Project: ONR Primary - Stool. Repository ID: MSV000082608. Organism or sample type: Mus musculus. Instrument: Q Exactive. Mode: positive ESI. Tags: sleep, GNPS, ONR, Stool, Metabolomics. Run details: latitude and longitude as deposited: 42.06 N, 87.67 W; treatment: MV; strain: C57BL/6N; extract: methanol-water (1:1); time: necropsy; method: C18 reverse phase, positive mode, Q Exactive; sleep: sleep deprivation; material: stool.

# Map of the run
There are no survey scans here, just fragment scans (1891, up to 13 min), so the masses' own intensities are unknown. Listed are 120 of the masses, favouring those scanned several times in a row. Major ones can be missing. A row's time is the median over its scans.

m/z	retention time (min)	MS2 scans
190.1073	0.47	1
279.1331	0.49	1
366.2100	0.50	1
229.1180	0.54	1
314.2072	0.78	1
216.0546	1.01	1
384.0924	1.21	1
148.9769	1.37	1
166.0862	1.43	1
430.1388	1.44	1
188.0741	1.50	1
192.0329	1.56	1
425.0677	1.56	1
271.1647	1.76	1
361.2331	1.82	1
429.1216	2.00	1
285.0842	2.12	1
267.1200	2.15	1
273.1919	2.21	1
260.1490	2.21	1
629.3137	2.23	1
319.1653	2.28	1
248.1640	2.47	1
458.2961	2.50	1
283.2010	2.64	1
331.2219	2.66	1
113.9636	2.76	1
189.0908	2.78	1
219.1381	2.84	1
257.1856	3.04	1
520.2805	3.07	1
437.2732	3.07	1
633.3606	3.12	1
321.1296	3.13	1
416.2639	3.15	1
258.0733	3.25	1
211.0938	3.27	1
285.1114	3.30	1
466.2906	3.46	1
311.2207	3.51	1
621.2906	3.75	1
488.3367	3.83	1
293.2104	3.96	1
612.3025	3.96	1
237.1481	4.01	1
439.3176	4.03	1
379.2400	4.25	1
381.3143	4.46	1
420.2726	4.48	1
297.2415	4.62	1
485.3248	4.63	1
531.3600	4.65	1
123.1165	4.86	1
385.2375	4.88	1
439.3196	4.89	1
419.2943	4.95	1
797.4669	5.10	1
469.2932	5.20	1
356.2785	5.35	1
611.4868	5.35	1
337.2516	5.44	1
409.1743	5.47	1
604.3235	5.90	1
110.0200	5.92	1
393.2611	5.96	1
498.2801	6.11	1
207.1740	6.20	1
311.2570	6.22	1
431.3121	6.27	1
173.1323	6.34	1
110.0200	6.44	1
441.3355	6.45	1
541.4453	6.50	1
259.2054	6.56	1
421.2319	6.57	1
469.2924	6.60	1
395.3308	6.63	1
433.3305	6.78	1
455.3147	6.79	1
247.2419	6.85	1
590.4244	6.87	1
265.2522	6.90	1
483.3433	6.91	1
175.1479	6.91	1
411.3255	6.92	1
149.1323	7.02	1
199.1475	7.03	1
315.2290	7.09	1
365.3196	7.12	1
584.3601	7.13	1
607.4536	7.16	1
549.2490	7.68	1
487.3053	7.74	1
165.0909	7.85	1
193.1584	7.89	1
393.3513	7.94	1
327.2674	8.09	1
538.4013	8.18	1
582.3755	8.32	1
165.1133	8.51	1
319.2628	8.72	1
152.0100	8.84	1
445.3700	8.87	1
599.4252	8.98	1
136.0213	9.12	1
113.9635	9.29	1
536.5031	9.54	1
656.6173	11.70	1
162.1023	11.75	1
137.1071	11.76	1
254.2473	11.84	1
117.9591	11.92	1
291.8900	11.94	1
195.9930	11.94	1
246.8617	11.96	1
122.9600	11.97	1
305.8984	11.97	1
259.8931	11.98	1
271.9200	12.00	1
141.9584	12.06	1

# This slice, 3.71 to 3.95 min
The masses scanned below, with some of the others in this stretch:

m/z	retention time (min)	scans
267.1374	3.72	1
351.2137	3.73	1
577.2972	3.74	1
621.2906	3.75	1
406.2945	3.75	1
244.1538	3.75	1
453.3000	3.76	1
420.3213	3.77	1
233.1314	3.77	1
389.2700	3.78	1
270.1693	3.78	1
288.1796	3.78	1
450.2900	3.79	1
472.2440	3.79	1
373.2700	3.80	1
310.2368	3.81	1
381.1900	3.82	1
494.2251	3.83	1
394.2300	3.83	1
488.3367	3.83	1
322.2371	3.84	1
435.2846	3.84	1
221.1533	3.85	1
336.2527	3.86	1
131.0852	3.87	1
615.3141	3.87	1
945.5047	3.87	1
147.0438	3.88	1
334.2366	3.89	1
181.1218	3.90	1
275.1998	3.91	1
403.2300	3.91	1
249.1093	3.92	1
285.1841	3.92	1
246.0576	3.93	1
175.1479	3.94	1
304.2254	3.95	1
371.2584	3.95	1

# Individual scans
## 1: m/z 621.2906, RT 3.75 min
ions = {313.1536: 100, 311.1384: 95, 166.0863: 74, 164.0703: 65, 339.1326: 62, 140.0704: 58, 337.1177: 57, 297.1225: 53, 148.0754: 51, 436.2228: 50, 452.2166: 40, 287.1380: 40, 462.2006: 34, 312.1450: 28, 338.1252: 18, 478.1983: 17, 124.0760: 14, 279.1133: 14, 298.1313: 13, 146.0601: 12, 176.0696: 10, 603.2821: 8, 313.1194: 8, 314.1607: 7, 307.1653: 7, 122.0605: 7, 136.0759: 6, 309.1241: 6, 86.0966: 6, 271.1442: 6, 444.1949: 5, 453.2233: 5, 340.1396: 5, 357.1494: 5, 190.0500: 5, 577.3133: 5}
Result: Likely formula C33H40N4O8 ([M+H]+, ion C33H41N4O8+). Class: Tetrapyrroles and derivatives.
Peaks:
- 86.0966 C5H12N+
- 122.0605 C7H8NO+
- 124.0760 C7H10NO+
- 136.0759 C8H10NO+
- 140.0704 C7H10NO2+
- 146.0601 C9H8NO+
- 148.0754 C9H10NO+
- 164.0703 C9H10NO2+
- 166.0863 C9H12NO2+
- 176.0696 C10H10NO2+
- 190.0500 C10H8NO3+
- 271.1442 C16H19N2O2+
- 279.1133 C17H15N2O2+
- 287.1380 C16H19N2O3+
- 297.1225 C17H17N2O3+
- 298.1313 C17H18N2O3+•
- 307.1653 C16H23N2O4+
- 309.1241 C18H17N2O3+
- 311.1384 C18H19N2O3+
- 312.1450 C15H22NO6+
- 313.1536 C18H21N2O3+
- 314.1607 C15H24NO6+
- 337.1177 C19H17N2O4+
- 338.1252 C19H18N2O4+•
- 339.1326 C19H19N2O4+
- 340.1396 C16H22NO7+
- 357.1494 C24H21O3+
- 436.2228 C25H30N3O4+
- 444.1949 C31H26NO2+
- 452.2166 C25H30N3O5+
- 453.2233 C22H33N2O8+
- 462.2006 C26H28N3O5+
- 603.2821 C33H39N4O7+ (loss of H2O)

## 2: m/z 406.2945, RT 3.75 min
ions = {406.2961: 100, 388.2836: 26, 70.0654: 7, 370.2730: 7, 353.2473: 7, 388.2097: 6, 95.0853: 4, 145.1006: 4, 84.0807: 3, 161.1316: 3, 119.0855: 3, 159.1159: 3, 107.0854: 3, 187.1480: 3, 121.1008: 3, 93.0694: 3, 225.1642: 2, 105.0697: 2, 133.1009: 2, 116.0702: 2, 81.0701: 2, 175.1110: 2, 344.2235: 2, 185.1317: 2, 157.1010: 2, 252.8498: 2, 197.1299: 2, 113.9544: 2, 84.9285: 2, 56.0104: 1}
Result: Ion formula C24H40NO4+; adduct and structure open.
Peaks:
- 70.0654 C4H8N+
- 81.0701 C6H9+
- 84.0807 C5H10N+
- 93.0694 C7H9+
- 95.0853 C7H11+
- 105.0697 C8H9+
- 107.0854 C8H11+
- 116.0702 C5H10NO2+
- 119.0855 C9H11+
- 121.1008 C9H13+
- 133.1009 C10H13+
- 145.1006 C11H13+
- 157.1010 C12H13+
- 159.1159 C12H15+
- 161.1316 C12H17+
- 175.1110 C12H15O+
- 185.1317 C14H17+
- 187.1480 C14H19+
- 353.2473 C24H33O2+ (loss of 2 H2O + NH3)
- 370.2730 C24H36NO2+ (loss of 2 H2O)
- 388.2836 C24H38NO3+ (loss of H2O)
- 406.2961 C24H40NO4+ (precursor)

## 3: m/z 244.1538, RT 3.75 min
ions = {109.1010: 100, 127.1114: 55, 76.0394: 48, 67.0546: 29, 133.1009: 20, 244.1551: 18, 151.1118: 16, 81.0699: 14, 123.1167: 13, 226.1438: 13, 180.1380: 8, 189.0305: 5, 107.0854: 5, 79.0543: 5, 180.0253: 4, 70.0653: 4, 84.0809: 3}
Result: Ion formula C12H22NO4+; adduct and structure open. Class: Carboxylic acids and derivatives.
Peaks:
- 67.0546 C5H7+
- 76.0394 C2H6NO2+
- 79.0543 C6H7+
- 81.0699 C6H9+
- 107.0854 C8H11+
- 109.1010 C8H13+
- 123.1167 C9H15+
- 127.1114 C8H15O+
- 133.1009 C10H13+
- 151.1118 C10H15O+ (loss of C2H7NO3)
- 180.1380 C11H18NO+ (loss of CH2O2 + H2O)
- 226.1438 C12H20NO3+ (loss of H2O)
- 244.1551 C12H22NO4+ (precursor)

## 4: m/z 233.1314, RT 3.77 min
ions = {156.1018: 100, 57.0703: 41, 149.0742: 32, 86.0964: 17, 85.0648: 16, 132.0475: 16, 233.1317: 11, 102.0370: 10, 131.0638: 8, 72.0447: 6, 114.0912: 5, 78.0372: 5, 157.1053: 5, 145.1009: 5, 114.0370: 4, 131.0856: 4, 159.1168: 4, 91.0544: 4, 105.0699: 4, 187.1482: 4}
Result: Likely formula C10H20N2O2S ([M+H]+, ion C10H21N2O2S+). Class: Carboxylic acids and derivatives.
Chance of each structure for C10H20N2O2S [M+H]+:
- CCC(C)C(=O)NCCC(=O)NCCS (in silico) 0.15
- none of these 0.85
Peaks:
- 57.0703 C4H9+
- 72.0447 C3H6NO+
- 78.0372 C2H8NS+
- 85.0648 C5H9O+
- 86.0964 C5H12N+
- 102.0370 C4H8NS+
- 114.0370 C5H8NS+
- 114.0912 C6H12NO+
- 131.0638 C5H11N2S+
- 132.0475 C5H10NOS+
- 149.0742 C5H13N2OS+ (loss of C5H8O)
- 156.1018 C8H14NO2+ (loss of C2H7NS)
- 233.1317 C10H21N2O2S+ (precursor)

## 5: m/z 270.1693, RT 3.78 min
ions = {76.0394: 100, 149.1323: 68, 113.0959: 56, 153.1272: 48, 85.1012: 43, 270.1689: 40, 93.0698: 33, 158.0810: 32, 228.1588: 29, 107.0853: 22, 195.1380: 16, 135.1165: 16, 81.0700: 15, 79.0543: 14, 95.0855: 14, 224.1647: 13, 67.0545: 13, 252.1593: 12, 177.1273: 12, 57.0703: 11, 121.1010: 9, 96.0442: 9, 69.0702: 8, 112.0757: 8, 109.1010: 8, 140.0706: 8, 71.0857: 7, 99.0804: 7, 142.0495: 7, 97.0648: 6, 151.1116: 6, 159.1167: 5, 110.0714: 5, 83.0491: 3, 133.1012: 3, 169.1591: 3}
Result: Ion formula C14H24NO4+; adduct and structure open. Class: Carboxylic acids and derivatives.
Peaks:
- 57.0703 C4H9+
- 67.0545 C5H7+
- 69.0702 C5H9+
- 71.0857 C5H11+
- 76.0394 C2H6NO2+
- 79.0543 C6H7+
- 81.0700 C6H9+
- 85.1012 C6H13+
- 93.0698 C7H9+
- 95.0855 C7H11+
- 96.0442 C5H6NO+
- 97.0648 C6H9O+
- 99.0804 C6H11O+
- 107.0853 C8H11+
- 109.1010 C8H13+
- 112.0757 C6H10NO+
- 113.0959 C7H13O+
- 121.1010 C9H13+
- 135.1165 C10H15+
- 140.0706 C7H10NO2+
- 142.0495 C6H8NO3+
- 149.1323 C11H17+
- 151.1116 C10H15O+
- 153.1272 C10H17O+
- 158.0810 C7H12NO3+
- 159.1167 C12H15+
- 177.1273 C12H17O+ (loss of C2H7NO3)
- 195.1380 C12H19O2+ (loss of C2H5NO2)
- 224.1647 C13H22NO2+ (loss of CH2O2)
- 228.1588 C12H22NO3+ (loss of C2H2O)
- 252.1593 C14H22NO3+ (loss of H2O)
- 270.1689 C14H24NO4+ (precursor)

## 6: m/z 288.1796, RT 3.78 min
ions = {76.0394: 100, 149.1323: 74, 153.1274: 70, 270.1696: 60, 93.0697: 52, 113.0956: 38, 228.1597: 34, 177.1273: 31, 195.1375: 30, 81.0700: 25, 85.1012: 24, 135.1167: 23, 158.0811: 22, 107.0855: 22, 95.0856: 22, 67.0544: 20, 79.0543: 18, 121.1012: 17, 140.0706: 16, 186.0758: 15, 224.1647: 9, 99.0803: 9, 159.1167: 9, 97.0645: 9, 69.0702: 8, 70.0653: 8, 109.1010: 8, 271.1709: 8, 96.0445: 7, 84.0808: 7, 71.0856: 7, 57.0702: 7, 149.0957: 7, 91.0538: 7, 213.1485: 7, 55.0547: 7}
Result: Likely formula C14H25NO5 ([M+H]+, ion C14H26NO5+). Class: Carboxylic acids and derivatives.
Peaks:
- 55.0547 C4H7+
- 57.0702 C4H9+
- 67.0544 C5H7+
- 69.0702 C5H9+
- 70.0653 C4H8N+
- 71.0856 C5H11+
- 76.0394 C2H6NO2+
- 79.0543 C6H7+
- 81.0700 C6H9+
- 84.0808 C5H10N+
- 85.1012 C6H13+
- 91.0538 C7H7+
- 93.0697 C7H9+
- 95.0856 C7H11+
- 96.0445 C5H6NO+
- 97.0645 C6H9O+
- 99.0803 C6H11O+
- 107.0855 C8H11+
- 109.1010 C8H13+
- 113.0956 C7H13O+
- 121.1012 C9H13+
- 135.1167 C10H15+
- 140.0706 C7H10NO2+
- 149.0957 C10H13O+
- 149.1323 C11H17+
- 153.1274 C10H17O+
- 158.0811 C7H12NO3+
- 159.1167 C12H15+
- 177.1273 C12H17O+
- 186.0758 C8H12NO4+
- 195.1375 C12H19O2+ (loss of C2H7NO3)
- 213.1485 C12H21O3+ (loss of C2H5NO2)
- 224.1647 C13H22NO2+ (loss of CH2O2 + H2O)
- 228.1597 C12H22NO3+ (loss of C2H4O2)
- 270.1696 C14H24NO4+ (loss of H2O)

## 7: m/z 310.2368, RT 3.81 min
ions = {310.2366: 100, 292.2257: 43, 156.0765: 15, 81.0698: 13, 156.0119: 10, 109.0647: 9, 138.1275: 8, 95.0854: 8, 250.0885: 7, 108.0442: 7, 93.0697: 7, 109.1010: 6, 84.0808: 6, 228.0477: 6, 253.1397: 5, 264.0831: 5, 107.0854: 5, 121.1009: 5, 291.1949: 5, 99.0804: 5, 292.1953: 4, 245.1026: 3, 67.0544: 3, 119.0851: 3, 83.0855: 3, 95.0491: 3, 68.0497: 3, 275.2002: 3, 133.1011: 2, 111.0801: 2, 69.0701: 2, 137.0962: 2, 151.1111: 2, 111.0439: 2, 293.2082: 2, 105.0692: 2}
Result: Ion formula C18H32NO3+; adduct and structure open.
Peaks:
- 67.0544 C5H7+
- 68.0497 C4H6N+
- 69.0701 C5H9+
- 81.0698 C6H9+
- 83.0855 C6H11+
- 84.0808 C5H10N+
- 93.0697 C7H9+
- 95.0491 C6H7O+
- 95.0854 C7H11+
- 99.0804 C6H11O+
- 105.0692 C8H9+
- 107.0854 C8H11+
- 108.0442 C6H6NO+
- 109.0647 C7H9O+
- 109.1010 C8H13+
- 111.0439 C6H7O2+
- 111.0801 C7H11O+
- 119.0851 C9H11+
- 121.1009 C9H13+
- 133.1011 C10H13+
- 137.0962 C9H13O+
- 138.1275 C9H16N+
- 151.1111 C10H15O+
- 275.2002 C18H27O2+ (loss of H2O + NH3)
- 292.2257 C18H30NO2+ (loss of H2O)
- 310.2366 C18H32NO3+ (precursor)

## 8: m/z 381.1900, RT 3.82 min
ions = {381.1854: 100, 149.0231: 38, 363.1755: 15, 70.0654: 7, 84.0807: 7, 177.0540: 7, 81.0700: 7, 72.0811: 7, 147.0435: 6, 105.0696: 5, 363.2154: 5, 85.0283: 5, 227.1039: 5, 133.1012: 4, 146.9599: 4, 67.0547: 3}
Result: By mass alone: 133.1012 C10H13+, 105.0696 C8H9+, 85.0283 C4H5O2+, 84.0807 C5H10N+, 81.0700 C6H9+, 72.0811 C4H10N+, 70.0654 C4H8N+, 67.0547 C5H7+. Often a marker: 84.0807 (lysine or pipecolate immonium), 70.0654 (proline immonium); isomers are possible.

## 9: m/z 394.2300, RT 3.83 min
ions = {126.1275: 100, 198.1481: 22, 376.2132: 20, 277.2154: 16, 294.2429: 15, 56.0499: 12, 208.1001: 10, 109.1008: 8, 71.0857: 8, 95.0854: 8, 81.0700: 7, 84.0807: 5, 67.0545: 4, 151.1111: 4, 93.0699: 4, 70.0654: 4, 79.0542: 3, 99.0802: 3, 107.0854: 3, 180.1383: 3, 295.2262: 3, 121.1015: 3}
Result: By mass alone: 126.1275 C8H16N+, 109.1008 C8H13+, 95.0854 C7H11+, 81.0700 C6H9+, 71.0857 C5H11+, 56.0499 C3H6N+.

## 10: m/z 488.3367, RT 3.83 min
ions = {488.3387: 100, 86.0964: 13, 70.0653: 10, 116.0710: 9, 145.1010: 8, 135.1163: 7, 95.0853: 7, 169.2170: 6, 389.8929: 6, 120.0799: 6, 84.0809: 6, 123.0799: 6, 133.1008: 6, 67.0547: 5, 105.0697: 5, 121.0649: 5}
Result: Ion formula probably C29H46NO5+.
Peaks:
- 67.0547 C5H7+
- 70.0653 C4H8N+
- 84.0809 C5H10N+
- 86.0964 C5H12N+
- 95.0853 C7H11+
- 105.0697 C8H9+
- 116.0710 C5H10NO2+
- 120.0799 C8H10N+
- 121.0649 C8H9O+
- 123.0799 C8H11O+
- 133.1008 C10H13+
- 135.1163 C10H15+
- 145.1010 C11H13+
- 488.3387 C29H46NO5+ (precursor)

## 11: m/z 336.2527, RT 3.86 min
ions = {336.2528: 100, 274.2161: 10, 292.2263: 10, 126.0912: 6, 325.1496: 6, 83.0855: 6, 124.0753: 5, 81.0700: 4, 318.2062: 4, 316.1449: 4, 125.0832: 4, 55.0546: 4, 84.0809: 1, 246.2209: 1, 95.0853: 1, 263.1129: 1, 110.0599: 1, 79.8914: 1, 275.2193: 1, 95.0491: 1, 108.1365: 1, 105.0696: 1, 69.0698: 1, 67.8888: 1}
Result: Likely formula C20H33NO3 ([M+H]+, ion C20H34NO3+).
Peaks:
- 55.0546 C4H7+
- 69.0698 C5H9+
- 81.0700 C6H9+
- 83.0855 C6H11+
- 84.0809 C5H10N+
- 95.0491 C6H7O+
- 95.0853 C7H11+
- 105.0696 C8H9+
- 110.0599 C6H8NO+
- 124.0753 C7H10NO+
- 126.0912 C7H12NO+
- 246.2209 C17H28N+ (loss of C3H6O3)
- 274.2161 C18H28NO+ (loss of C2H6O2)
- 292.2263 C18H30NO2+ (loss of C2H4O)
- 336.2528 C20H34NO3+ (precursor)

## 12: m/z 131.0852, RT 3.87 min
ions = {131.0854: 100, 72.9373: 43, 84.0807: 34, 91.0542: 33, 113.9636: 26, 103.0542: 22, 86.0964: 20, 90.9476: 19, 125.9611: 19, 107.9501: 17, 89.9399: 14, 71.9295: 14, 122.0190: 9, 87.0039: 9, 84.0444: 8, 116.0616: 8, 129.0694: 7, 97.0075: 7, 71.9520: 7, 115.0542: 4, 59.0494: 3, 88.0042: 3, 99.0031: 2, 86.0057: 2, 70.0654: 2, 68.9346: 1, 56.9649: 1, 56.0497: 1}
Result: Precursor loses C2H4 to 103.0542. By mass alone: 129.0694 C10H9+, 115.0542 C9H7+, 103.0542 C8H7+, 91.0542 C7H7+. Often a marker: 91.0542 (benzyl or tropylium); isomers are possible.

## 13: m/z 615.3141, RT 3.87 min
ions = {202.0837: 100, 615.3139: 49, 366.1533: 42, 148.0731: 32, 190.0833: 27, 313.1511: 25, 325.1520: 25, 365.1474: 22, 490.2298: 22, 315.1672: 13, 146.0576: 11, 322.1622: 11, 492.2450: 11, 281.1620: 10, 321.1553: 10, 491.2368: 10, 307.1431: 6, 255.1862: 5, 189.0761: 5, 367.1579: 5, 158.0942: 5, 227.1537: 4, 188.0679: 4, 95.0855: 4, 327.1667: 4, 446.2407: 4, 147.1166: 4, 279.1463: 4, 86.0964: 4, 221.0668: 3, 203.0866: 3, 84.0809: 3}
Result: [M+Na]+ of C33H44N4O6; best candidate, uncertain: Urobilinogen, CCC1=C(C)C(Cc2[nH]c(Cc3[nH]c(CC4NC(=O)C(C)=C4CC)c(C)c3CCC(=O)O)c(CCC(=O)O)c2C)NC1=O. Class: Tetrapyrroles and derivatives.
Chance of each structure for C33H44N4O6 [M+Na]+:
- Urobilinogen, CCC1=C(C)C(Cc2[nH]c(Cc3[nH]c(CC4NC(=O)C(C)=C4CC)c(C)c3CCC(=O)O)c(CCC(=O)O)c2C)NC1=O 0.63
- CCC1=C(C)C(Cc2[nH]c(Cc3[nH]c(CC4NC(=O)C(CC)=C4C)c(C)c3CCC(=O)O)c(CCC(=O)O)c2C)NC1=O 0.04
- none of these 0.33
Peaks:
- 95.0855 C7H11+
- 146.0576 C7H9NNaO+
- 148.0731 C7H11NNaO+
- 158.0942 C9H13NNa+
- 188.0679 C9H11NNaO2+
- 190.0833 C9H13NNaO2+
- 202.0837 C10H13NNaO2+
- 227.1537 C15H19N2+
- 255.1862 C17H23N2+
- 281.1620 C16H22N2NaO+
- 307.1431 C19H19N2O2+
- 321.1553 C15H21N4O4+
- 322.1622 C15H25NNaO5+
- 325.1520 C17H22N2NaO3+
- 365.1474 C19H22N2NaO4+
- 446.2407 C25H33N3NaO3+
- 490.2298 C26H33N3NaO5+
- 492.2450 C26H35N3NaO5+
- 615.3139 C33H44N4NaO6+ (precursor)

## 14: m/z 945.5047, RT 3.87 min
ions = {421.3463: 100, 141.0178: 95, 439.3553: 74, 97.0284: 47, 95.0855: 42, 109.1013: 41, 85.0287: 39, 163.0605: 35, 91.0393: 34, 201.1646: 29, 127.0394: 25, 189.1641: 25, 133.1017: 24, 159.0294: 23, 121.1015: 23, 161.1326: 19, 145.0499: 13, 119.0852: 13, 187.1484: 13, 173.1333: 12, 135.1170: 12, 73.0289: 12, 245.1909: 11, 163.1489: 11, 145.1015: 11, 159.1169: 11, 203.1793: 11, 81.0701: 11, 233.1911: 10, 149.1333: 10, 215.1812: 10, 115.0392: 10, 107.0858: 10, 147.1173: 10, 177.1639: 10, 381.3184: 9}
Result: Likely formula C47H76O19 ([M+H]+, ion C47H77O19+).
Chance of each structure for C47H76O19 [M+H]+:
- Kudzusaponin SA2, CC1(C)CC2C3=CCC4C5(C)CCC(OC6OC(C(=O)O)C(O)C(O)C6OC6OC(CO)C(O)C(O)C6O)C(C)(CO)C5CCC4(C)C3(C)CCC2(C)C(OC2OCC(O)C(O)C2O)C1O 0.15
- none of these 0.85
Peaks:
- 73.0289 C3H5O2+
- 81.0701 C6H9+
- 85.0287 C4H5O2+
- 91.0393 C3H7O3+
- 95.0855 C7H11+
- 97.0284 C5H5O2+
- 107.0858 C8H11+
- 109.1013 C8H13+
- 115.0392 C5H7O3+
- 119.0852 C9H11+
- 121.1015 C9H13+
- 127.0394 C6H7O3+
- 133.1017 C10H13+
- 135.1170 C10H15+
- 141.0178 C6H5O4+
- 145.0499 C6H9O4+
- 145.1015 C11H13+
- 147.1173 C11H15+
- 149.1333 C11H17+
- 159.0294 C6H7O5+
- 159.1169 C12H15+
- 161.1326 C12H17+
- 163.0605 C6H11O5+
- 163.1489 C12H19+
- 177.1639 C13H21+
- 187.1484 C14H19+
- 189.1641 C14H21+
- 201.1646 C15H21+
- 203.1793 C15H23+
- 421.3463 C30H45O+
- 439.3553 C30H47O2+

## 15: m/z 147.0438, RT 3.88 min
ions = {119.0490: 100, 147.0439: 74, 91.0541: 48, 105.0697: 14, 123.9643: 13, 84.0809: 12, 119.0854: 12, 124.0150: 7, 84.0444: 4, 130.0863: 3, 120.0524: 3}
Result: Precursor loses CO to 119.0490. By mass alone: 91.0541 C7H7+, 84.0809 C5H10N+. Often a marker: 91.0541 (benzyl or tropylium); isomers are possible.

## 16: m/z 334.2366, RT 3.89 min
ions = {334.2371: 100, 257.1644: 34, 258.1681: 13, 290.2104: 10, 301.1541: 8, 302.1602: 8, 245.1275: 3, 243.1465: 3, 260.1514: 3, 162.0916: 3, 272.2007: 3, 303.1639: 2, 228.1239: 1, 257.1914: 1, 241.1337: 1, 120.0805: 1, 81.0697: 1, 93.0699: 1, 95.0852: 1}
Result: Ion formula probably C20H32NO3+. This scan alone may not settle the call.

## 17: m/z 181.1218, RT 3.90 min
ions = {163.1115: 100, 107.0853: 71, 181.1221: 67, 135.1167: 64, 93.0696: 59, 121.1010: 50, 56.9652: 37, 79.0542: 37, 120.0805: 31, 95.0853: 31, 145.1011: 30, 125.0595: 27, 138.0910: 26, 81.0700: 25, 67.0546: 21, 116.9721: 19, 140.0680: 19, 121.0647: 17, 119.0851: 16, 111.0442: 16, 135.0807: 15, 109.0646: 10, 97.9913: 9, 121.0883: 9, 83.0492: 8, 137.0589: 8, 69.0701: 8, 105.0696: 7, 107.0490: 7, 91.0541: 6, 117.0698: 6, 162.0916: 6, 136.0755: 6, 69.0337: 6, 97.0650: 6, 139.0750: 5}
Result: Precursor loses H2O to 163.1115, 2 H2O to 145.1011, CH2O2 to 135.1167, C2H4O2 to 121.1010. Formula candidates: C11H17O2+ 0.93. Under C11H17O2+: peaks explained: 163.1115 C11H15O+, 145.1011 C11H13+, 139.0750 C8H11O2+, 137.0589 C8H9O2+, 135.1167 C10H15+, 135.0807 C9H11O+, 125.0595 C7H9O2+, 121.1010 C9H13+, 121.0647 C8H9O+, 119.0851 C9H11+, 117.0698 C9H9+, 111.0442 C6H7O2+, 109.0646 C7H9O+, 107.0853 C8H11+, 107.0490 C7H7O+, 105.0696 C8H9+, 97.0650 C6H9O+, 95.0853 C7H11+, 93.0696 C7H9+, 91.0541 C7H7+, 83.0492 C5H7O+, 81.0700 C6H9+, 79.0542 C6H7+, 69.0701 C5H9+, 69.0337 C4H5O+, 67.0546 C5H7+.

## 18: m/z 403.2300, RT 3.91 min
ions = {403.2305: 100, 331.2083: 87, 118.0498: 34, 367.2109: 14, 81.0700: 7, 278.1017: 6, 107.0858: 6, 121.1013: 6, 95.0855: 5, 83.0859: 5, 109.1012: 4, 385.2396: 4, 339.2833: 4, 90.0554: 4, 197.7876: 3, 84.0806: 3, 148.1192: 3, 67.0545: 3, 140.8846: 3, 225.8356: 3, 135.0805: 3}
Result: Likely formula C18H36O8 ([M+Na]+, ion C18H36NaO8+).
Peaks:
- 81.0700 C6H9+
- 83.0859 C6H11+
- 95.0855 C7H11+
- 107.0858 C8H11+
- 109.1012 C8H13+
- 121.1013 C9H13+
- 331.2083 C15H32NaO6+ (loss of C3H4O2)
- 403.2305 C18H36NaO8+ (precursor)

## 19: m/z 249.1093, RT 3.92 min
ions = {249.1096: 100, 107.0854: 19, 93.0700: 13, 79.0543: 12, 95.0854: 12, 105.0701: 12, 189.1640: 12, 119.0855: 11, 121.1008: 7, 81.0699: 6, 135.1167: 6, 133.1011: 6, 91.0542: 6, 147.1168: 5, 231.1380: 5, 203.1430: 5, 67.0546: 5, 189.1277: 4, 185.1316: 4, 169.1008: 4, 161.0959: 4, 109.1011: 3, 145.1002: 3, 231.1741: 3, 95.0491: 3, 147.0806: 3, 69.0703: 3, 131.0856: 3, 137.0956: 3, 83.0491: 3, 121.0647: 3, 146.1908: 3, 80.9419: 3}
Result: Likely formula C12H18O4 ([M+Na]+, ion C12H18NaO4+).
Peaks:
- 67.0546 C5H7+
- 69.0703 C5H9+
- 79.0543 C6H7+
- 81.0699 C6H9+
- 83.0491 C5H7O+
- 91.0542 C7H7+
- 93.0700 C7H9+
- 95.0491 C6H7O+
- 95.0854 C7H11+
- 105.0701 C8H9+
- 107.0854 C8H11+
- 109.1011 C8H13+
- 119.0855 C9H11+
- 121.0647 C8H9O+
- 121.1008 C9H13+
- 131.0856 C10H11+
- 133.1011 C10H13+
- 135.1167 C10H15+
- 137.0956 C9H13O+
- 145.1002 C11H13+
- 147.0806 C10H11O+
- 147.1168 C11H15+
- 161.0959 C11H13O+
- 249.1096 C12H18NaO4+ (precursor)

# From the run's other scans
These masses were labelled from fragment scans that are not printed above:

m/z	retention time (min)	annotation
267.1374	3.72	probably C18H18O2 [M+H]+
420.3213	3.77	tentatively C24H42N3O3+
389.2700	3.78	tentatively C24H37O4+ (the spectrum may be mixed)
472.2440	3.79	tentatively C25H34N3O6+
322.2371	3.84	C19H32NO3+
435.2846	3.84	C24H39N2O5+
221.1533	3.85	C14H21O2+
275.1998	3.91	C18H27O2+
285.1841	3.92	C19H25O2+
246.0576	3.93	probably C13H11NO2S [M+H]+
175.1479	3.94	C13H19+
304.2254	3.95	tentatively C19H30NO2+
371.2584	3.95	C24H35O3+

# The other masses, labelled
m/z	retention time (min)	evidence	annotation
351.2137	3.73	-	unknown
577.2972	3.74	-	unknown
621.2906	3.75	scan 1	probably C33H40N4O8 [M+H]+
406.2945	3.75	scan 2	C24H40NO4+
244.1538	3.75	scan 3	C12H22NO4+
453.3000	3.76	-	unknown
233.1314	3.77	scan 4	probably C10H20N2O2S [M+H]+
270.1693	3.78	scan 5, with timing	probably [M+H-H2O]+ of the molecule that gives 288.1796 (C14H25NO5)
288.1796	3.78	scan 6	probably C14H25NO5 [M+H]+
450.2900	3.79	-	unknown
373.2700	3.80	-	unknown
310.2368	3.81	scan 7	C18H32NO3+
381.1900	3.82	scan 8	unknown
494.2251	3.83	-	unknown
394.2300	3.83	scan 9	unknown
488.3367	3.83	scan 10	tentatively C29H46NO5+
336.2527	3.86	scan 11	probably C20H33NO3 [M+H]+
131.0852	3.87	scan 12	unknown
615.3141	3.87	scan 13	tentatively Urobilinogen, C33H44N4O6 [M+Na]+
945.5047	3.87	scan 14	probably C47H76O19 [M+H]+
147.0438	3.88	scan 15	unknown
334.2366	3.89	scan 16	tentatively C20H32NO3+
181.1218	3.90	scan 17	unknown
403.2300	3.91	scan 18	probably C18H36O8 [M+Na]+
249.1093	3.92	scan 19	probably C12H18O4 [M+Na]+

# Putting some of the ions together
- At 3.78 min, 2 masses probably come from one molecule, C14H25NO5: 288.1796 [M+H]+ and 270.1693 [M+H-H2O]+.